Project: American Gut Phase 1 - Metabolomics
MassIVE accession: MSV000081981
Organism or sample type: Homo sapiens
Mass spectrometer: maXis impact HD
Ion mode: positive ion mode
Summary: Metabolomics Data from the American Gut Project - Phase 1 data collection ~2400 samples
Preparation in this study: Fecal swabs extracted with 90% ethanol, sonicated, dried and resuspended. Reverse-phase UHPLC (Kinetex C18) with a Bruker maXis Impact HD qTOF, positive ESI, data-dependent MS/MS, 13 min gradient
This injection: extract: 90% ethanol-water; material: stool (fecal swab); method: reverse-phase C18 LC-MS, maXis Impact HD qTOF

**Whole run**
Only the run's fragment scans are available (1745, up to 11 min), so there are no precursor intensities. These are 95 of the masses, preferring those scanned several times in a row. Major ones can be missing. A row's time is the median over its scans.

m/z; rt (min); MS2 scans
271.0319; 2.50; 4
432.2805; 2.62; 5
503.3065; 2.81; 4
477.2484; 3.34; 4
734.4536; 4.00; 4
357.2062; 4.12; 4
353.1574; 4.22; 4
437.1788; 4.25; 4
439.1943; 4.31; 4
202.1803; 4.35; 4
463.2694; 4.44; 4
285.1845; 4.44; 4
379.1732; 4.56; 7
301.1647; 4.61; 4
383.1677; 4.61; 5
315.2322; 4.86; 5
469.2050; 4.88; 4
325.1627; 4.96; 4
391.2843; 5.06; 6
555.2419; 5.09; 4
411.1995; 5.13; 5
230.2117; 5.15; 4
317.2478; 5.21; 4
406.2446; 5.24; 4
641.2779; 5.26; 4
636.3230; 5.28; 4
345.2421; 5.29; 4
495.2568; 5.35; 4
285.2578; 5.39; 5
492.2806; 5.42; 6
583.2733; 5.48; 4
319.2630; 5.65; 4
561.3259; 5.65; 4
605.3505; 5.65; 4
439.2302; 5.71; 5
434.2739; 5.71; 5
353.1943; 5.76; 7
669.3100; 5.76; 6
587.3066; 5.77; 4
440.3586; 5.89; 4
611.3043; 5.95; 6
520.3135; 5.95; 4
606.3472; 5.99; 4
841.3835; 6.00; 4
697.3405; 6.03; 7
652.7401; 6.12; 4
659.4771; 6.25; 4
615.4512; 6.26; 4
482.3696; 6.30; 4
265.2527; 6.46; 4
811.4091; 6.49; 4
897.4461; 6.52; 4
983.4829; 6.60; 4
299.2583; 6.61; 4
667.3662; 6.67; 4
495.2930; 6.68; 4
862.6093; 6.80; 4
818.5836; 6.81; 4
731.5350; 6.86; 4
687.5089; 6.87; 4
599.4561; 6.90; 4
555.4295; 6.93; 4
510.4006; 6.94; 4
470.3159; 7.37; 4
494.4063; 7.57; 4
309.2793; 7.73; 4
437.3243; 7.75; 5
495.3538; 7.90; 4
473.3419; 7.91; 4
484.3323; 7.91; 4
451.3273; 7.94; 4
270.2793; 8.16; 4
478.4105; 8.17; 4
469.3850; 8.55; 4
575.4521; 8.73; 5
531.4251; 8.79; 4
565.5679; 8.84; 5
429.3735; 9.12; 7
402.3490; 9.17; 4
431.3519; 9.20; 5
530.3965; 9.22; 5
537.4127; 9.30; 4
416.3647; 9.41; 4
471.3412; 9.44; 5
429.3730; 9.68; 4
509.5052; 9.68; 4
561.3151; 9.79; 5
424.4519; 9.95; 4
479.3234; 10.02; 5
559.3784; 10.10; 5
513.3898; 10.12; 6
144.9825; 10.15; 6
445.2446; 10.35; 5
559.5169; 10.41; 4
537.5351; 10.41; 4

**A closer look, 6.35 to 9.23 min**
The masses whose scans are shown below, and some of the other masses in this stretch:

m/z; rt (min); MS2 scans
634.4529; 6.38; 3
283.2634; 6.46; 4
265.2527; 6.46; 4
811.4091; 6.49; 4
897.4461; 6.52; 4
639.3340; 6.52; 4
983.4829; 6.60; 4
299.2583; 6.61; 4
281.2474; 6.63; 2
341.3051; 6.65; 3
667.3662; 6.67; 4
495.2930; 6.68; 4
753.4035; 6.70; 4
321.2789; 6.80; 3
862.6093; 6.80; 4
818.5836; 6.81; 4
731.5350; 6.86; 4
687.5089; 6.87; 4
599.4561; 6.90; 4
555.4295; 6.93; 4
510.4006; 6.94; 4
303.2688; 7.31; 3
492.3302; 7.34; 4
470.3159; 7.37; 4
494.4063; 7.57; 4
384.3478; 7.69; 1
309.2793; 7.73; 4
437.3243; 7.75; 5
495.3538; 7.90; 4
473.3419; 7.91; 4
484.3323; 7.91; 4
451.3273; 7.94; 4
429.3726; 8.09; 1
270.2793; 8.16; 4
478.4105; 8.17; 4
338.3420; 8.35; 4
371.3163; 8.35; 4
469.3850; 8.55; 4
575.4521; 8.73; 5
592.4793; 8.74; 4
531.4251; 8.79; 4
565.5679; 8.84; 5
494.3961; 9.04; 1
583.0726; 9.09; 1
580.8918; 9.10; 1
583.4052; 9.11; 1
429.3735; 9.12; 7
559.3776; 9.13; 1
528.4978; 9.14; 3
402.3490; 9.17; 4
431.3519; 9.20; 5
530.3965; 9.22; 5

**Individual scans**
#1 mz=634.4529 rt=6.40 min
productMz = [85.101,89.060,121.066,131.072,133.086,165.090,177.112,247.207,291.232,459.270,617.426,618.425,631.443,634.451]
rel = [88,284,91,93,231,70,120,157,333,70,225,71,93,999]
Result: Nonoxynol-9, CCCCCCCCCc1ccc(OCCOCCOCCOCCOCCOCCOCCOCCOCCO)cc1 or a close isomer (C33H60O10, [M+NH4]+). (p = 0.94).
Peak formulas, by exact mass: 85.101: C6H13+ | 89.060: C4H9O2+ | 165.090: C10H13O2+ | 291.232: C19H31O2+ | 617.426: C33H61O10+ | 634.451: C33H64NO10+ precursor
Possible structures for C33H60O10 [M+NH4]+ (probability): Nonoxynol-9, CCCCCCCCCc1ccc(OCCOCCOCCOCCOCCOCCOCCOCCOCCO)cc1 (0.43) | CCCCCCC(C)(C)c1ccc(OCCOCCOCCOCCOCCOCCOCCOCCOCCO)cc1 (0.08) | CCC(C)CC(C)(CC)c1ccc(OCCOCCOCCOCCOCCOCCOCCOCCOCCO)cc1 (0.04) | something else (0.45)

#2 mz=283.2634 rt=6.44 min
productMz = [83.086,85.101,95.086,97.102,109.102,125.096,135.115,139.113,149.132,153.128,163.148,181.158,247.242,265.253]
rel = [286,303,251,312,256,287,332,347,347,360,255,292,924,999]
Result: Ion formula C18H35O2+; adduct and structure open. (p = 1.00).
Peak formulas, by exact mass: 83.086: C6H11+ | 85.101: C6H13+ | 95.086: C7H11+ | 109.102: C8H13+ | 125.096: C8H13O+ | 149.132: C11H17+ | 153.128: C10H17O+ | 181.158: C12H21O+ | 247.242: C18H31+ | 265.253: C18H33O+

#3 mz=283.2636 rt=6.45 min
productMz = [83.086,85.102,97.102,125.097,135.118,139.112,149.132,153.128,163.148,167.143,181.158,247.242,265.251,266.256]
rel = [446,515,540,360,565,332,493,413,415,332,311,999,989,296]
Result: Ion formula C18H35O2+; adduct and structure open. (p = 1.00).
Peak formulas, by exact mass: 83.086: C6H11+ | 85.102: C6H13+ | 97.102: C7H13+ | 125.097: C8H13O+ | 139.112: C9H15O+ | 149.132: C11H17+ | 153.128: C10H17O+ | 167.143: C11H19O+ | 181.158: C12H21O+ | 247.242: C18H31+ | 265.251: C18H33O+

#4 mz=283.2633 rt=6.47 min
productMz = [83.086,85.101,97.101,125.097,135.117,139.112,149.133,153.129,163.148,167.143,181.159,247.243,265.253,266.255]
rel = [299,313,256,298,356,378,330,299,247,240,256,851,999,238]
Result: Ion formula C18H35O2+; adduct and structure open. (p = 1.00).
Peak formulas, by exact mass: 85.101: C6H13+ | 97.101: C7H13+ | 125.097: C8H13O+ | 135.117: C10H15+ | 139.112: C9H15O+ | 149.133: C11H17+ | 167.143: C11H19O+ | 181.159: C12H21O+ | 247.243: C18H31+ | 265.253: C18H33O+

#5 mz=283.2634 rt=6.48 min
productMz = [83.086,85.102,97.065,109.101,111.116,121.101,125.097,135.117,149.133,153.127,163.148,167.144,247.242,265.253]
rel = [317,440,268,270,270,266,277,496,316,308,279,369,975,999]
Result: Ion formula C18H35O2+; adduct and structure open. (p = 1.00).
Peak formulas, by exact mass: 83.086: C6H11+ | 85.102: C6H13+ | 97.065: C6H9O+ | 109.101: C8H13+ | 111.116: C8H15+ | 121.101: C9H13+ | 125.097: C8H13O+ | 135.117: C10H15+ | 149.133: C11H17+ | 153.127: C10H17O+ | 247.242: C18H31+ | 265.253: C18H33O+

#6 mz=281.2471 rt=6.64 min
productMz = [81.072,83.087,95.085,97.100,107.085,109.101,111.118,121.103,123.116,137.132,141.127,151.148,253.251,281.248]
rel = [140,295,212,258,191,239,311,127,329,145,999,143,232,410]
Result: Ion formula C18H33O2+; adduct and structure open. (p = 1.00).
Peak formulas, by exact mass: 95.085: C7H11+ | 97.100: C7H13+ | 107.085: C8H11+ | 109.101: C8H13+ | 123.116: C9H15+ | 137.132: C10H17+ | 141.127: C9H17O+ | 151.148: C11H19+ | 253.251: C17H33O+ | 281.248: C18H33O2+ precursor

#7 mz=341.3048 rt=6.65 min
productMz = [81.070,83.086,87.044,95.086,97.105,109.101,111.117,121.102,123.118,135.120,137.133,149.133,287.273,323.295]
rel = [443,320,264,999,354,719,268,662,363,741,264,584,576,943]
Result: Likely formula C21H40O3 ([M+H]+, ion C21H41O3+). (p = 0.97).
Peak formulas, by exact mass: 81.070: C6H9+ | 83.086: C6H11+ | 87.044: C4H7O2+ | 95.086: C7H11+ | 109.101: C8H13+ | 111.117: C8H15+ | 121.102: C9H13+ | 137.133: C10H17+ | 149.133: C11H17+ | 287.273: C21H35+ | 323.295: C21H39O2+
Possible structures for C21H40O3 [M+H]+ (probability): henicosa-12,15-diene-1,2,4-triol, CCCCCC=CCC=CCCCCCCCC(O)CC(O)CO (0.27) | henicosa-12,15-diene-1,2,3-triol, CCCCCC=CCC=CCCCCCCCCC(O)C(O)CO (0.05) | something else (0.68)

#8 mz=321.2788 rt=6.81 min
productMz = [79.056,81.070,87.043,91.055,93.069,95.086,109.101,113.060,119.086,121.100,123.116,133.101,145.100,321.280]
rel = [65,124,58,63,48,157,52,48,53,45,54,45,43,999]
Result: Ion formula C21H37O2+; adduct and structure open. (p = 1.00).
Peak formulas, by exact mass: 81.070: C6H9+ | 87.043: C4H7O2+ | 91.055: C7H7+ | 95.086: C7H11+ | 109.101: C8H13+ | 113.060: C6H9O2+ | 119.086: C9H11+ | 121.100: C9H13+ | 123.116: C9H15+ | 321.280: C21H37O2+ precursor

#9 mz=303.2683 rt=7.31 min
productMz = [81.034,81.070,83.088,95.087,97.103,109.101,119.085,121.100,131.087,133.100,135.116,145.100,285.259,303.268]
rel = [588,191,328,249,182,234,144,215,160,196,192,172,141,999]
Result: Ion formula C21H35O+; adduct and structure open. (p = 1.00).
Peak formulas, by exact mass: 81.034: C5H5O+ | 81.070: C6H9+ | 109.101: C8H13+ | 119.085: C9H11+ | 135.116: C10H15+ | 145.100: C11H13+ | 303.268: C21H35O+ precursor
Possible structures for C21H34O [M+H]+ (probability): 2-[(8Z,11Z)-heptadeca-8,11-dienyl]furan, CCCCCC=CCC=CCCCCCCCc1ccco1 (0.11) | something else (0.89)

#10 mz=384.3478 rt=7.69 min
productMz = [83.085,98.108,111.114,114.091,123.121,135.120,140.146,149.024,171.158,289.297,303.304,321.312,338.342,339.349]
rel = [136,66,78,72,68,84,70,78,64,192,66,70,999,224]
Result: Ion formula C23H46NO3+; adduct and structure open. (p = 0.99).
Peak formulas, by exact mass: 83.085: C6H11+ | 114.091: C6H12NO+ | 303.304: C22H39+ | 338.342: C22H44NO+

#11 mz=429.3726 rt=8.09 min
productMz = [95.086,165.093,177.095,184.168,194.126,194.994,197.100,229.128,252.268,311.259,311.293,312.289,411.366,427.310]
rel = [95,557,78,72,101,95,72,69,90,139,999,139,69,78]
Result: Ion formula C29H49O2+; adduct and structure open. (p = 0.90).
Peak formulas, by exact mass: 311.293: C20H39O2+

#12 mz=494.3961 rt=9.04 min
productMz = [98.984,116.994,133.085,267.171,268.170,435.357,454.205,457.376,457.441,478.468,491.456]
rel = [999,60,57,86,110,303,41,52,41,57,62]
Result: Tentative composition C26H57NO5P+. A better scan would help confirm this. (p = 0.72).
Peak formulas, by exact mass: 98.984: H4O4P+ | 267.171: C12H28O4P+ | 435.357: C24H52O4P+

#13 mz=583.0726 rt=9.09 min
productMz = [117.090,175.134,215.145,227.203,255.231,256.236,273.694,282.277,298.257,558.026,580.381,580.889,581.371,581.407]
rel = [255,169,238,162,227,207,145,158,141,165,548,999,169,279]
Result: Unknown.

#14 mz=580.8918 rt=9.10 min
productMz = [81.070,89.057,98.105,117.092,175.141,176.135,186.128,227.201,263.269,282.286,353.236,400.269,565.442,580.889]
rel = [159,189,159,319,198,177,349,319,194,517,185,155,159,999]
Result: Low-mass fragments fit 117.092 C6H13O2+, 81.070 C6H9+.

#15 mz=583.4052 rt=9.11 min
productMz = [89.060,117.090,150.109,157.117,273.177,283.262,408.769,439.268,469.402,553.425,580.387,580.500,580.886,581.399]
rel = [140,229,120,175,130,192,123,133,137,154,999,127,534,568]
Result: Low-mass fragments fit 89.060 C4H9O2+.

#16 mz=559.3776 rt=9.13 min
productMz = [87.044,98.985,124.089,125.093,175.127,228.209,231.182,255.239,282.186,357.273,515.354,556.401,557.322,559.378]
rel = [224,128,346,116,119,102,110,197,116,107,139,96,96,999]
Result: Low-mass fragments fit 87.044 C4H7O2+.

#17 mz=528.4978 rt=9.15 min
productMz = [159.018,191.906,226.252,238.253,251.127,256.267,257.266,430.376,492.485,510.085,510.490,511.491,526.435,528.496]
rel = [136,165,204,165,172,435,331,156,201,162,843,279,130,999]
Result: Likely formula C32H65NO4 ([M+H]+, ion C32H66NO4+).

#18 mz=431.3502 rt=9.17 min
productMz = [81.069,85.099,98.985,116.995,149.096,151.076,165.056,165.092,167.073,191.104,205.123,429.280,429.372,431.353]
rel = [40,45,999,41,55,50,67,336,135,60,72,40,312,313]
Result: Tentative composition C28H47O3+. A better scan would help confirm this. Some main peaks are unassigned, so the spectrum may be mixed.

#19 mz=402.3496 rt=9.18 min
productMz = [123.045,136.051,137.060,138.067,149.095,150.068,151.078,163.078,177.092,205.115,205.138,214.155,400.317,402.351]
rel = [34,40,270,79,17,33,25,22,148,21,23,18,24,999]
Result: Low-mass fragments fit 137.060 C8H9O2+. Tentative formulas, best first: C23H49NO2P+ 0.10.

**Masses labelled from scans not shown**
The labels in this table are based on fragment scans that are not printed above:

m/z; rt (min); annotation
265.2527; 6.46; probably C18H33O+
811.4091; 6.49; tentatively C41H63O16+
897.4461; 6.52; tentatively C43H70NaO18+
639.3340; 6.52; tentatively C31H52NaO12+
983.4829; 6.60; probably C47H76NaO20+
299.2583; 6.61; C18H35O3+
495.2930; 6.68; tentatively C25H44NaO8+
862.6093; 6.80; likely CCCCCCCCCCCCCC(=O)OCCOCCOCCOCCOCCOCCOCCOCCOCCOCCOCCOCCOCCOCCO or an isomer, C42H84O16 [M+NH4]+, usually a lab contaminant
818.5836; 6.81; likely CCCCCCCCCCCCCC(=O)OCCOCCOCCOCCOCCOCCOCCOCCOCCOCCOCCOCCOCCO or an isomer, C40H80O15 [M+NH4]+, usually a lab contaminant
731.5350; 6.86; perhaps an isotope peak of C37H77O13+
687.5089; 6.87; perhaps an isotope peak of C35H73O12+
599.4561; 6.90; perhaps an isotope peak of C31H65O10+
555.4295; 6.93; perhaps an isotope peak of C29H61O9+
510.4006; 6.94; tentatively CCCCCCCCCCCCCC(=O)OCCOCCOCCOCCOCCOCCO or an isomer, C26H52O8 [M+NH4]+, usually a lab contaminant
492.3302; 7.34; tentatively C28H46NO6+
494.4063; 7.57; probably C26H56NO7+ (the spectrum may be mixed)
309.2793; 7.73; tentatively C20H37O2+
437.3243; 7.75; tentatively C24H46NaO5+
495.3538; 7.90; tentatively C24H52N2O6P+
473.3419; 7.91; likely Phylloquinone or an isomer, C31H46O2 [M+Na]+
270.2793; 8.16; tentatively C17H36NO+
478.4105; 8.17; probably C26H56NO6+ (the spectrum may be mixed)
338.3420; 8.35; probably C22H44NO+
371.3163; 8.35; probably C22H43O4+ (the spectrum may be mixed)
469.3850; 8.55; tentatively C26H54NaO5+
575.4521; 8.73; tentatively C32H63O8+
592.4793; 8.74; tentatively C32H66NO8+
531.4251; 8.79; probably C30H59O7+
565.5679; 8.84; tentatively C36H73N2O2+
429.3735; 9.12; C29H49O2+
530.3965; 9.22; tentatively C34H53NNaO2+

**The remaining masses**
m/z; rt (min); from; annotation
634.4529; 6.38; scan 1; Nonoxynol-9 or an isomer, C33H60O10 [M+NH4]+, usually a lab contaminant
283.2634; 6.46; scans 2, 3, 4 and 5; C18H35O2+
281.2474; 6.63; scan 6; C18H33O2+
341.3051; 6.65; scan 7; probably C21H40O3 [M+H]+
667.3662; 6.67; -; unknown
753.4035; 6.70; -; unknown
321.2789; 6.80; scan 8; C21H37O2+
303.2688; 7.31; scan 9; C21H35O+
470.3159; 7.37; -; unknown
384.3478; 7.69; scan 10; C23H46NO3+
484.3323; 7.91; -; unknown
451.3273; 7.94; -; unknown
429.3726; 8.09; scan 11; C29H49O2+
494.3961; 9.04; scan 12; tentatively C26H57NO5P+
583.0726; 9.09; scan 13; unknown
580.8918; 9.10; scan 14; unknown
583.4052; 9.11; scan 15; unknown
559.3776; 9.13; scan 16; unknown
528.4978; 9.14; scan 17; probably C32H65NO4 [M+H]+
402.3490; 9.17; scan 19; unknown
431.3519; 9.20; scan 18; tentatively C28H47O3+ (the spectrum may be mixed)